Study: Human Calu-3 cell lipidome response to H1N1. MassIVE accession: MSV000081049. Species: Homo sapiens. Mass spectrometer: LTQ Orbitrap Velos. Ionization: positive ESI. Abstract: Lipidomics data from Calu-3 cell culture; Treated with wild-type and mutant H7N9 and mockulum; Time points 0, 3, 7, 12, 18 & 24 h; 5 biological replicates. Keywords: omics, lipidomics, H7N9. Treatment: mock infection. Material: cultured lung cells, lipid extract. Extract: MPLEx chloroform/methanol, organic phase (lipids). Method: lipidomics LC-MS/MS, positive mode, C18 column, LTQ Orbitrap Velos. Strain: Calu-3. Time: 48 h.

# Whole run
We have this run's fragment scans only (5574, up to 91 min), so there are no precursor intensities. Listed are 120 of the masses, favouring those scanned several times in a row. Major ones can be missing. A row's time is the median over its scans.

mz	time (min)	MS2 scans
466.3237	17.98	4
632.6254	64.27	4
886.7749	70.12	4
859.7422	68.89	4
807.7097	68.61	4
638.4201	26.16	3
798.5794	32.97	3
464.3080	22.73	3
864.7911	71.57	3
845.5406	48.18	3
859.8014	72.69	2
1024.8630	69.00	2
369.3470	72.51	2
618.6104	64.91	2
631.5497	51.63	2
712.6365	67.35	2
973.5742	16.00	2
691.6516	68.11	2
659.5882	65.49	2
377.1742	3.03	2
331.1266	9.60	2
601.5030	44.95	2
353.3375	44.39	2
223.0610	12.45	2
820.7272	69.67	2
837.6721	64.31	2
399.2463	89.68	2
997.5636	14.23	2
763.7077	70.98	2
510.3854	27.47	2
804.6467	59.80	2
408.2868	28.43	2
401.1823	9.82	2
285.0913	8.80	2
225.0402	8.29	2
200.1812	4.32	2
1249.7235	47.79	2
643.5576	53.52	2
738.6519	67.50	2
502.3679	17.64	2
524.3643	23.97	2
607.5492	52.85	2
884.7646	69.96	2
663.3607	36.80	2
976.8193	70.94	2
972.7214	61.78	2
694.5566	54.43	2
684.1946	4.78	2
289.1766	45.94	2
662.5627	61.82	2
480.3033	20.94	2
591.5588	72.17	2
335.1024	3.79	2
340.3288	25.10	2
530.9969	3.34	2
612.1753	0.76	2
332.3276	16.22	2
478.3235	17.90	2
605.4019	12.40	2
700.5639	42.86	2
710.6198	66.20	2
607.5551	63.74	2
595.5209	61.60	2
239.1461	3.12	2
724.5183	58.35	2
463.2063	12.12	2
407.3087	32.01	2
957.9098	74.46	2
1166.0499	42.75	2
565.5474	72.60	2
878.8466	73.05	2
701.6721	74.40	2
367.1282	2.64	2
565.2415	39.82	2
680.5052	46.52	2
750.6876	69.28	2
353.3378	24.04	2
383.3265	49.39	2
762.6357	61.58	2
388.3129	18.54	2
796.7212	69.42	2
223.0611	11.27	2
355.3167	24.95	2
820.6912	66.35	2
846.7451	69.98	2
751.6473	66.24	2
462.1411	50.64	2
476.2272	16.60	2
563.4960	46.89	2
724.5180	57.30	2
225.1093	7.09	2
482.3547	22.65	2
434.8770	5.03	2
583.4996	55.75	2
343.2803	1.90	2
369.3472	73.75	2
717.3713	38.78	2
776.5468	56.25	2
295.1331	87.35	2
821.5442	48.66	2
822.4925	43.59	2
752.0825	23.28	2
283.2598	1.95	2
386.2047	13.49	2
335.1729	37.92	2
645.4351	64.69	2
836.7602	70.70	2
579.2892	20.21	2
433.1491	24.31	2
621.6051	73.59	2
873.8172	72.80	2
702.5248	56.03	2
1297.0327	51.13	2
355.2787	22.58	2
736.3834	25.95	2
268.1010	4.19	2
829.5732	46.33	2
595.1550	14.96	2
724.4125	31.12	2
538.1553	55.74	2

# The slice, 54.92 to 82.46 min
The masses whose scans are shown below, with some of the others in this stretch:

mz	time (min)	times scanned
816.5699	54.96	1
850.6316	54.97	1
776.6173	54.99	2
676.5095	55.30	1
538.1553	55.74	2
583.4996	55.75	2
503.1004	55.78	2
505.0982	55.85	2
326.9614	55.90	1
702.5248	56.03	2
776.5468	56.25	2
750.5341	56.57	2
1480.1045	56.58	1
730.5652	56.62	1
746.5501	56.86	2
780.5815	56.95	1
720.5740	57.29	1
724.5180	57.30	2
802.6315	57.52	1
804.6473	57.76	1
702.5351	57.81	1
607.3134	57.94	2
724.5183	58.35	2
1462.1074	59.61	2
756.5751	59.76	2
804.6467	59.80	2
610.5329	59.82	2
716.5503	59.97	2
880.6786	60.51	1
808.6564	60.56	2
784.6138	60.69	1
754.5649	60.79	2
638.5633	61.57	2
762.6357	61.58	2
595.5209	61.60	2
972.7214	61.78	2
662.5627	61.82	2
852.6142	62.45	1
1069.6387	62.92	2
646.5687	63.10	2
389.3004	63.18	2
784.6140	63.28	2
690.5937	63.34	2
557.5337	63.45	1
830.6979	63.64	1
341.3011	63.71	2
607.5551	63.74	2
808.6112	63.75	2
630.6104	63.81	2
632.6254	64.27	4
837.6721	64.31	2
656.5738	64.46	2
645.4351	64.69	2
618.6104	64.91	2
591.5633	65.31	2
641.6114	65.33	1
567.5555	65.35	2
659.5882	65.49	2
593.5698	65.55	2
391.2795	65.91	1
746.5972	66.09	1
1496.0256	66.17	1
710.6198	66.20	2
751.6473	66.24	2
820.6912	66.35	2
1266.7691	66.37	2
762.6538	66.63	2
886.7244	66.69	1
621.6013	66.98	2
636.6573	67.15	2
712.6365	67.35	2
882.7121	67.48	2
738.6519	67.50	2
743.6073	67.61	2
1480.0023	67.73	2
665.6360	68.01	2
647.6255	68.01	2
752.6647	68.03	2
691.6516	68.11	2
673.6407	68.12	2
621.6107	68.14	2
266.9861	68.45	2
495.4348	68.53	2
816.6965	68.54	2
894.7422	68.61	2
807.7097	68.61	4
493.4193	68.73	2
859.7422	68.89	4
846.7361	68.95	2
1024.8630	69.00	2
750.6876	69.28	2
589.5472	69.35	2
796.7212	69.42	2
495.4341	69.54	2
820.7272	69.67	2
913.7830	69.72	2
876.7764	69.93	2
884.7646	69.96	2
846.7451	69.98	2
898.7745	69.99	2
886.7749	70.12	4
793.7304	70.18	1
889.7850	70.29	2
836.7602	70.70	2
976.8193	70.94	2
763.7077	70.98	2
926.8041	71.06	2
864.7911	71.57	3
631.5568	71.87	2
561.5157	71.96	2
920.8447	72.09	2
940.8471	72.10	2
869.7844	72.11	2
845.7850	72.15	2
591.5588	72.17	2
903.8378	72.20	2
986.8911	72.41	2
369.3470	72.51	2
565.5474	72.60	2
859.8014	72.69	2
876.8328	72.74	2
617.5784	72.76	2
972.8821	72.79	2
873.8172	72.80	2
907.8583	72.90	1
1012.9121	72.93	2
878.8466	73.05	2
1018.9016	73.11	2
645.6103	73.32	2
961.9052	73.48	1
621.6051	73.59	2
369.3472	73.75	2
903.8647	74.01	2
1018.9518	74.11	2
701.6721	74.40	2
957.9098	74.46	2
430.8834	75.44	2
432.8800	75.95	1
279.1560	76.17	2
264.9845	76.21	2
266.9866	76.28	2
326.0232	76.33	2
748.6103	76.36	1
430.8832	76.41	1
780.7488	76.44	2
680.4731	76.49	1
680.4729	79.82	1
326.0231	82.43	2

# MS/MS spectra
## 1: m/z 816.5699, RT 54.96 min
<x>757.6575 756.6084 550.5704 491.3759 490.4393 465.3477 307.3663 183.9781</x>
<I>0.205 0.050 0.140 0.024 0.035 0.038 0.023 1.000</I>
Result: Ion formula probably C44H83NO10P+. A better scan would help confirm this.

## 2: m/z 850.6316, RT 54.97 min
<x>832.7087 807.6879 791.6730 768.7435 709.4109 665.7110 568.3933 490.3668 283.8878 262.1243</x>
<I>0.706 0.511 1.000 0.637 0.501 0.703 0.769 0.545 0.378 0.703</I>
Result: Ion formula probably C49H89NO8P+. A better scan would help confirm this. Much of the strong signal is not assigned to this ion.

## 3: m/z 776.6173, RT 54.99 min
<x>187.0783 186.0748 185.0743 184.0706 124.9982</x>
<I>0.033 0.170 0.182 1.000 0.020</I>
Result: Ion formula probably C43H87NO8P+. A better scan would help confirm this.

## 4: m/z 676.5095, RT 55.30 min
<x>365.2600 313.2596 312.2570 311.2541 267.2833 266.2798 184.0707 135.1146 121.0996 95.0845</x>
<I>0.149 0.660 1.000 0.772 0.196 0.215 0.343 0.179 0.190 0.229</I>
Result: Unassigned.

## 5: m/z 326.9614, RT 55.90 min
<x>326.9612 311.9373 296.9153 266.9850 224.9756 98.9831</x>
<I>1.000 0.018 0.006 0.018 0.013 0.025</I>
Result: Reads as inorganic or metal-containing ion.

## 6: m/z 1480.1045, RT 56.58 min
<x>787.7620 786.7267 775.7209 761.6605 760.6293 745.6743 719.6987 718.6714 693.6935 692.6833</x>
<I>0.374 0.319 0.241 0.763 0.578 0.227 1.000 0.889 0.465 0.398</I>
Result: Ion formula probably C84H157N2O14P2+. Another ion of the same compound would help confirm this. Much of the strong signal is not assigned to this ion.

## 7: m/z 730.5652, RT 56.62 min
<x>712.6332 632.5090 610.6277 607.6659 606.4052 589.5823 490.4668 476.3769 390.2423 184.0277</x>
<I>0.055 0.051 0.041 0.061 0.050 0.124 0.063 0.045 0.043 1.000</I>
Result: Ion formula probably C41H79NO7P+. What was isolated is the M+2 isotope of that ion.

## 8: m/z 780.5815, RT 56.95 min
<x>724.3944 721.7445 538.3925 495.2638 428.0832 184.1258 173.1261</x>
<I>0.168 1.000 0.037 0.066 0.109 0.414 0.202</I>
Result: Ion formula probably C45H81NO7P+. What was isolated is the M+2 isotope of that ion.

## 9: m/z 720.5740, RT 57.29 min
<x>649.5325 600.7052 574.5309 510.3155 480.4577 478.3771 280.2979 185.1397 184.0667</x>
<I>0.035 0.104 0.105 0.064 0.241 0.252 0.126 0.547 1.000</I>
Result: Ion formula probably C43H78NO7+. A better scan would help confirm this.

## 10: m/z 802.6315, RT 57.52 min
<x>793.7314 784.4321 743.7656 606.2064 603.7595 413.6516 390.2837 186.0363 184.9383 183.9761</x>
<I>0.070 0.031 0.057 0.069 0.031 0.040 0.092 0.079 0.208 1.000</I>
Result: Ion formula probably C45H89NO8P+. Class: Glycerophospholipids. A better scan would help confirm this.

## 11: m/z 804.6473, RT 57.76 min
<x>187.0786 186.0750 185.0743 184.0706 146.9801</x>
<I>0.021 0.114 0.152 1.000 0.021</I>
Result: Ion formula C45H91NO8P+; adduct and structure open.

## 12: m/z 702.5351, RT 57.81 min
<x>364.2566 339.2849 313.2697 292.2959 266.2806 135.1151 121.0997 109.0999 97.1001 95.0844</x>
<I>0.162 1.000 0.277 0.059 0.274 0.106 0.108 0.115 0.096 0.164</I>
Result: Ion formula probably C35H76NO12+. This spectrum alone may not be enough to confirm it. Much of the strong signal is not assigned to this ion.

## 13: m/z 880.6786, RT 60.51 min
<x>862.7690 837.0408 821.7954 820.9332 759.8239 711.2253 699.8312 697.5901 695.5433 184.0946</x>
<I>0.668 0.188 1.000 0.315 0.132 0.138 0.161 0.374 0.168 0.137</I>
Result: Ion formula probably C51H95NO8P+. Much of the strong signal is not assigned to this ion.

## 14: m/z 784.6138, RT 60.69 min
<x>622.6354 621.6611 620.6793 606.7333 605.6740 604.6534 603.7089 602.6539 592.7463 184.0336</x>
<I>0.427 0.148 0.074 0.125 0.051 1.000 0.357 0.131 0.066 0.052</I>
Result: Ion formula probably C45H85NO7P+. What was isolated is the M+2 isotope of that ion.

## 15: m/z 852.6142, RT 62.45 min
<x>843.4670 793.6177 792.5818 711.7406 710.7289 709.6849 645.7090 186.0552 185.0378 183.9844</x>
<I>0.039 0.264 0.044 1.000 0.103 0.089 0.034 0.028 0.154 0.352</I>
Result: Ion formula probably C46H88NNaO9P+. Another ion of the same compound would help confirm this.

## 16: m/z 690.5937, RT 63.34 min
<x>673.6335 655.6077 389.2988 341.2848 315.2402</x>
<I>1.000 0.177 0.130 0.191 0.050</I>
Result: Reads as inorganic or metal-containing ion.

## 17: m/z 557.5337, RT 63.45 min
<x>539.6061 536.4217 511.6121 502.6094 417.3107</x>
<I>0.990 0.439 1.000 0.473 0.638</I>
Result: Reads as inorganic or metal-containing ion.

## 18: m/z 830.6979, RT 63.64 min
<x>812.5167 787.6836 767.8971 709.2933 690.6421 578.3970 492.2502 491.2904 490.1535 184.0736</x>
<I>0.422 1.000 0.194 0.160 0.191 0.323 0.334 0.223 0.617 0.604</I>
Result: Lipid: PC O-40:1 (C48H96NO7P, [M+H]+).
Fragment ions:
184.0736: C5H15NO4P+
690.6421: C44H84NO4+

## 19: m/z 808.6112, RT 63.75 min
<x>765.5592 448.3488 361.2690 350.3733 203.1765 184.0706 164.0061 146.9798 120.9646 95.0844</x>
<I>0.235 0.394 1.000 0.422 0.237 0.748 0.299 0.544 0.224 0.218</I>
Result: No confident match or formula.

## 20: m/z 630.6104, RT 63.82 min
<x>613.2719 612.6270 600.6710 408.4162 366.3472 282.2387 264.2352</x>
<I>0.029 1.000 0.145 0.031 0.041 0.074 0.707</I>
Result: Reads as inorganic or metal-containing ion. A better scan would help confirm this.

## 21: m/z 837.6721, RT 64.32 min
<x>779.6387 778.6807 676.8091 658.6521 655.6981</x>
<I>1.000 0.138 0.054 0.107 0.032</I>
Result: Ion formula probably C50H94O7P+. Another ion of the same compound would help confirm this.

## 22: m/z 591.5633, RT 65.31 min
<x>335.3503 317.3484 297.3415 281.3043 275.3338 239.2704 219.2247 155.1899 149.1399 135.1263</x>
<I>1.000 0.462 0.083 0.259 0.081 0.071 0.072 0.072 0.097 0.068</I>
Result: By mass alone: 149.1399 C5H17N4O+.

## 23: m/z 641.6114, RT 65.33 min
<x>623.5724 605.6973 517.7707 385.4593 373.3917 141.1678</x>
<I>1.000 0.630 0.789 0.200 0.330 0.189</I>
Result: Reads as inorganic or metal-containing ion.

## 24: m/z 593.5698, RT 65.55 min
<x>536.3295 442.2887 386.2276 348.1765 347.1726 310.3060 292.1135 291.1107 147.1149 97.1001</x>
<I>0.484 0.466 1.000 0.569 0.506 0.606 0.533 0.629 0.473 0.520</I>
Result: No confident match or formula.

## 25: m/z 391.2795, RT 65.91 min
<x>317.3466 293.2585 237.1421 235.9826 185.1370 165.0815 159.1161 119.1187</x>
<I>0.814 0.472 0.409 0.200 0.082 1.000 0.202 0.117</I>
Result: By mass alone: 159.1161 C12H15+, 119.1187 C5H15N2O+.

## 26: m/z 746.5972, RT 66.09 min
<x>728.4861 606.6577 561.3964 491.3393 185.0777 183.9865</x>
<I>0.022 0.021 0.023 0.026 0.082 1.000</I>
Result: Ion formula probably C42H83NO7P+. What was isolated is the M+2 isotope of that ion.

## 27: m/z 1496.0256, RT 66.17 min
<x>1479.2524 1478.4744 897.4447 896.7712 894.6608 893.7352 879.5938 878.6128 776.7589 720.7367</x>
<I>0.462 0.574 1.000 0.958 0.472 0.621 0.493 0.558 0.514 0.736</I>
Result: Ion formula probably C81H150NaO18P2+. Another ion of the same compound would help confirm this. Much of the strong signal is not assigned to this ion.

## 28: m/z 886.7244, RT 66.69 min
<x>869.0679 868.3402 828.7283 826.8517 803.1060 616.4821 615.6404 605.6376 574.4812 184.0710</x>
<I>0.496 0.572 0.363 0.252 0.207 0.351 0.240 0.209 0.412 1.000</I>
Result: Ion formula probably C51H101NO8P+.

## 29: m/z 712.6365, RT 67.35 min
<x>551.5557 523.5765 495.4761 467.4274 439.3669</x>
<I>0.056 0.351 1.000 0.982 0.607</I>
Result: Tentative formulas, best first: C43H87NO4P+ 0.25.

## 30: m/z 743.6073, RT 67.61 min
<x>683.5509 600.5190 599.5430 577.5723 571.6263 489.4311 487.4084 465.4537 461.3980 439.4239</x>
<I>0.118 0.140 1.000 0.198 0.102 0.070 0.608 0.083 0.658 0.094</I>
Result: Tentative formulas, best first: C42H84N2O6P+ 0.33.

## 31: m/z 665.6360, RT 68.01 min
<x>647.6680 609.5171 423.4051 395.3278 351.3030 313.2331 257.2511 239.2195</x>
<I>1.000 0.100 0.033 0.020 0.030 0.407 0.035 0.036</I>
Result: Reads as inorganic or metal-containing ion. A better scan would help confirm this.

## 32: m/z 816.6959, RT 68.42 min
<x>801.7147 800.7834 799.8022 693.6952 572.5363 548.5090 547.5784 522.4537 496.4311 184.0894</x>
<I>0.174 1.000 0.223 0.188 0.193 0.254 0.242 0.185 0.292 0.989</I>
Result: Ion formula probably C46H95N3O6P+. A better scan would help confirm this.

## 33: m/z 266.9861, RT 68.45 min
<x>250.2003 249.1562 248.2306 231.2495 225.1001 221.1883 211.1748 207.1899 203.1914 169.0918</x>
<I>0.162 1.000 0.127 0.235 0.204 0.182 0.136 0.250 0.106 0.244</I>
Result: Reads as inorganic or metal-containing ion. A better scan would help confirm this.

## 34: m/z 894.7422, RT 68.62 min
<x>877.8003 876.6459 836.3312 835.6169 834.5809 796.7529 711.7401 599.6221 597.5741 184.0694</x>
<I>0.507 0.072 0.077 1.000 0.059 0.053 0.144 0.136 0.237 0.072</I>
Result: Ion formula probably C57H98NO6+. What was isolated is the M+2 isotope of that ion.

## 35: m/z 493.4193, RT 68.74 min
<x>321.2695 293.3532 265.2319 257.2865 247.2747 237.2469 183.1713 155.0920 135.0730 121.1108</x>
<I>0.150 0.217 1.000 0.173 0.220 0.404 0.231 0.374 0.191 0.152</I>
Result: By mass alone: 155.0920 C6H11N4O+.

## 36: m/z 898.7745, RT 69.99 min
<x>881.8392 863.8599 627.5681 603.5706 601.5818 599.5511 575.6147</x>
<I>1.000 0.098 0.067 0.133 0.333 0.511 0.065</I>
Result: Ion formula probably C57H102NO6+. What was isolated is the M+2 isotope of that ion.

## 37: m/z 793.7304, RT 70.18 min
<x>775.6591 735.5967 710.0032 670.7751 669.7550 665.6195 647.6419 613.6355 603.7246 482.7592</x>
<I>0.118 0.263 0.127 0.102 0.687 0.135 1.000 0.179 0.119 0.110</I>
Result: Ion formula probably C50H97O6+. A better scan would help confirm this. Much of the strong signal is not assigned to this ion.

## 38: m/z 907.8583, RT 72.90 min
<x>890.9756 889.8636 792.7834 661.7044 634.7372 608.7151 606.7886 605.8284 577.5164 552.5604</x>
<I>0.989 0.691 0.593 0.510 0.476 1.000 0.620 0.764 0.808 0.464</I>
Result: Ion formula probably C58H113O6+. What was isolated is the M+2 isotope of that ion.

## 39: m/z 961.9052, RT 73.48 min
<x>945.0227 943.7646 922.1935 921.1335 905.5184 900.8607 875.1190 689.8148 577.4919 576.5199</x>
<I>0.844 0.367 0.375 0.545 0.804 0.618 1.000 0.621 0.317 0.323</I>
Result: Ion formula probably C61H118NO6+. What was isolated is the M+1 isotope of that ion.

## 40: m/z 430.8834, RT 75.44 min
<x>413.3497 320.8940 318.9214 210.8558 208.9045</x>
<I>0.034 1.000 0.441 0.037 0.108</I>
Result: Reads as inorganic or metal-containing ion. A better scan would help confirm this.

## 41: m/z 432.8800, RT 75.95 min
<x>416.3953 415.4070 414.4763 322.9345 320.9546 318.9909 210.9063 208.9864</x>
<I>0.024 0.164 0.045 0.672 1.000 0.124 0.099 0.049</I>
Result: Reads as inorganic or metal-containing ion.

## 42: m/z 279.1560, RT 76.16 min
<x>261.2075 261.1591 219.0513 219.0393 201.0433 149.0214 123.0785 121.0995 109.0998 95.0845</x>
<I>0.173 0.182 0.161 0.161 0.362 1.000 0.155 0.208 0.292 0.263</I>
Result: Not annotated.

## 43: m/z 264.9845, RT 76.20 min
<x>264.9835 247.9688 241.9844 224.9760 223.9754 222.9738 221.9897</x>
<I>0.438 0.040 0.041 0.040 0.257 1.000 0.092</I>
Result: Reads as inorganic or metal-containing ion.

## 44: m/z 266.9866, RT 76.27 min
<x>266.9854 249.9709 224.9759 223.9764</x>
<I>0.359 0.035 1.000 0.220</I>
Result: Reads as inorganic or metal-containing ion.

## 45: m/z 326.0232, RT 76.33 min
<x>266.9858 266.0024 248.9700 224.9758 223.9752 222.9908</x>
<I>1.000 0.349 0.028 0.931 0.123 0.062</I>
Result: Reads as inorganic or metal-containing ion.

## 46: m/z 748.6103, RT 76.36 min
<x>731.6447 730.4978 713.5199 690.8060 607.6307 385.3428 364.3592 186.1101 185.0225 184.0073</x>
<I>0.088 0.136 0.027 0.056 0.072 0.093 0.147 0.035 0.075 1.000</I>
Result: Ion formula probably C45H82NO7+. A better scan would help confirm this. Much of the strong signal is not assigned to this ion.

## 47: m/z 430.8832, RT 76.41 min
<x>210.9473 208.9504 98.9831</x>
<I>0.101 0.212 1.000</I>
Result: Reads as inorganic or metal-containing ion.

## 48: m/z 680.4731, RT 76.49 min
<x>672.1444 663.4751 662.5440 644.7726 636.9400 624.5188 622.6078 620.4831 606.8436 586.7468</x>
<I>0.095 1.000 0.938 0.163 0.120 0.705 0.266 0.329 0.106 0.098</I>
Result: Ion formula probably C38H66NO9+.

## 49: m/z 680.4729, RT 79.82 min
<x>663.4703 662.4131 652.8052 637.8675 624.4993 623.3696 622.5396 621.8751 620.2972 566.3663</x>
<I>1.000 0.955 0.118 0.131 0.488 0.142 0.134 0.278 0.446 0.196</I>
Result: Ion formula probably C38H66NO9+.

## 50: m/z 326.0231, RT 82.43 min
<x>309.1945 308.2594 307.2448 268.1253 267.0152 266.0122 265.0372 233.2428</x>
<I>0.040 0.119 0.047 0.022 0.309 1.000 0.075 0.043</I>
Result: Reads as inorganic or metal-containing ion. A better scan would help confirm this.

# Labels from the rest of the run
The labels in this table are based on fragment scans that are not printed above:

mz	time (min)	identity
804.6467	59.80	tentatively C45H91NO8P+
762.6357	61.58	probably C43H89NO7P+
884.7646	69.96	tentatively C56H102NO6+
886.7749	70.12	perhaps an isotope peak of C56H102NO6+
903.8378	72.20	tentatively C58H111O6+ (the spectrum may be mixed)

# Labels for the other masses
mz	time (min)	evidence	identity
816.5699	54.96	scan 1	tentatively C44H83NO10P+
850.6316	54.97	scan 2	tentatively C49H89NO8P+ (the spectrum may be mixed)
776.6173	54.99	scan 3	tentatively C43H87NO8P+
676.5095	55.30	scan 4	no label
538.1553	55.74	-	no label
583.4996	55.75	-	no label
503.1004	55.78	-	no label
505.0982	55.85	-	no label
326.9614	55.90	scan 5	probably an inorganic or metal-containing ion
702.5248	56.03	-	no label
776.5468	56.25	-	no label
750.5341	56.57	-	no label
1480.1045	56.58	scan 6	tentatively C84H157N2O14P2+ (the spectrum may be mixed)
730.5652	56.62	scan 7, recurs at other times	perhaps an isotope peak of C41H79NO7P+ (perhaps background, or a peak's tail)
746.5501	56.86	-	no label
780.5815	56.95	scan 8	perhaps an isotope peak of C45H81NO7P+
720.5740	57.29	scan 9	tentatively C43H78NO7+
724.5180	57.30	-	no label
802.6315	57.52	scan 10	tentatively C45H89NO8P+
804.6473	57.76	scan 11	probably C45H91NO8P+
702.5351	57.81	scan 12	tentatively C35H76NO12+ (the spectrum may be mixed)
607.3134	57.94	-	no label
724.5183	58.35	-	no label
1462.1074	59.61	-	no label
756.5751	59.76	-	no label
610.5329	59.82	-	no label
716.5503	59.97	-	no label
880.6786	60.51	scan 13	tentatively C51H95NO8P+ (the spectrum may be mixed)
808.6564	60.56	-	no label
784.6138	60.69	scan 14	perhaps an isotope peak of C45H85NO7P+
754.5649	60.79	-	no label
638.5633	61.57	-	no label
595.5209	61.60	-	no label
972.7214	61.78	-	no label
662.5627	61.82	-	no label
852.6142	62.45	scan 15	tentatively C46H88NNaO9P+
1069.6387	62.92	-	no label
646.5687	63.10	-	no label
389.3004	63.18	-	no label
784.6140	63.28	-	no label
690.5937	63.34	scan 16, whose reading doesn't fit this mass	no label
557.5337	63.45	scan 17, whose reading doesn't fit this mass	no label
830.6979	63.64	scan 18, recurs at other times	PC O-40:1, C48H96NO7P [M+H]+ (perhaps background, or a peak's tail)
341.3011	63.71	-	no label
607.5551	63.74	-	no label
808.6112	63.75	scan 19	no label
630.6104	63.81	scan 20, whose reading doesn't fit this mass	no label
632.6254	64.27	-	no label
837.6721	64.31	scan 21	tentatively C50H94O7P+
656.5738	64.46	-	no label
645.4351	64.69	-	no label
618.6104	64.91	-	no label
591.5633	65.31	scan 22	no label
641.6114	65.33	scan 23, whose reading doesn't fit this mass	no label
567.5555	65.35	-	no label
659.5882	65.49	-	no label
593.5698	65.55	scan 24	no label
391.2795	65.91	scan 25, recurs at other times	no label (perhaps background, or a peak's tail)
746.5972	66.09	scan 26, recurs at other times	perhaps an isotope peak of C42H83NO7P+ (perhaps background, or a peak's tail)
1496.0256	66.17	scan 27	tentatively C81H150NaO18P2+ (the spectrum may be mixed)
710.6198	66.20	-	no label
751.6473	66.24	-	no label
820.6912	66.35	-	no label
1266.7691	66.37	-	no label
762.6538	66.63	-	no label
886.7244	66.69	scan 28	tentatively C51H101NO8P+
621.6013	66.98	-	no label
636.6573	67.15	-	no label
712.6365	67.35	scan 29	no label
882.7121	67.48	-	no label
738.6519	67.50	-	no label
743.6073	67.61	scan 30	no label
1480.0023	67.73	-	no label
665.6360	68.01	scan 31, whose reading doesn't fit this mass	no label
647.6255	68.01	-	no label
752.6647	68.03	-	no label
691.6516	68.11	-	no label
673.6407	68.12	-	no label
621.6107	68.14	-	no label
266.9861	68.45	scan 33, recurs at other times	probably an inorganic or metal-containing ion (perhaps background, or a peak's tail)
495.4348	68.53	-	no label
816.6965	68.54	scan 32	tentatively C46H95N3O6P+
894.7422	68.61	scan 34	perhaps an isotope peak of C57H98NO6+
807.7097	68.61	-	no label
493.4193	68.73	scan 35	no label
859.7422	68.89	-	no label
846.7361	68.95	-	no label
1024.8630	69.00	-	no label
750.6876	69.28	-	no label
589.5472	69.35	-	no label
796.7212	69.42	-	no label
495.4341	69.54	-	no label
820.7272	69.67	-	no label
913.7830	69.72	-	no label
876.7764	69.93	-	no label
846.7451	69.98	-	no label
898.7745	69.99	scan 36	perhaps an isotope peak of C57H102NO6+
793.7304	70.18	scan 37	tentatively C50H97O6+ (the spectrum may be mixed)
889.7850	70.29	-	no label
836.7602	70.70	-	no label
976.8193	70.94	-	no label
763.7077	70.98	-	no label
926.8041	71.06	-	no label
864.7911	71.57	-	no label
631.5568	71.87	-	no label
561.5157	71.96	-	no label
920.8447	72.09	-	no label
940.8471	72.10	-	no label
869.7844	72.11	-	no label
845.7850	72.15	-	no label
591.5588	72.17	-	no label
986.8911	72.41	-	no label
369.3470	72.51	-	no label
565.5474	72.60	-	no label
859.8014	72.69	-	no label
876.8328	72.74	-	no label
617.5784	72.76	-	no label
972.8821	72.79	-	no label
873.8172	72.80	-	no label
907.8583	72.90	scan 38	perhaps an isotope peak of C58H113O6+
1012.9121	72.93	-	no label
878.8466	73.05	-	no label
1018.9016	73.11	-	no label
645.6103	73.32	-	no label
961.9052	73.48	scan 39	perhaps an isotope peak of C61H118NO6+
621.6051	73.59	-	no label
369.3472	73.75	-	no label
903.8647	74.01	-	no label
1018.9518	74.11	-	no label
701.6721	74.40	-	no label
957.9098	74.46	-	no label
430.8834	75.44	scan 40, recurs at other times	probably an inorganic or metal-containing ion (perhaps background, or a peak's tail)
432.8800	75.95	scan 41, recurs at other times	probably an inorganic or metal-containing ion (perhaps background, or a peak's tail)
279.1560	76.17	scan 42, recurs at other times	no label (perhaps background, or a peak's tail)
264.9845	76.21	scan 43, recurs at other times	probably an inorganic or metal-containing ion (perhaps background, or a peak's tail)
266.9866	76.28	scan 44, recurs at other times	probably an inorganic or metal-containing ion (perhaps background, or a peak's tail)
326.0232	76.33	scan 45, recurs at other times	probably an inorganic or metal-containing ion (perhaps background, or a peak's tail)
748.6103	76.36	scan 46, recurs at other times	tentatively C45H82NO7+ (the spectrum may be mixed) (perhaps background, or a peak's tail)
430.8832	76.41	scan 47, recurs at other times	probably an inorganic or metal-containing ion (perhaps background, or a peak's tail)
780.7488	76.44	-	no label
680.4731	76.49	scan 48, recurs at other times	tentatively C38H66NO9+ (perhaps background, or a peak's tail)
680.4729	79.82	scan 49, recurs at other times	tentatively C38H66NO9+ (perhaps background, or a peak's tail)
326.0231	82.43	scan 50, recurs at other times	probably an inorganic or metal-containing ion (perhaps background, or a peak's tail)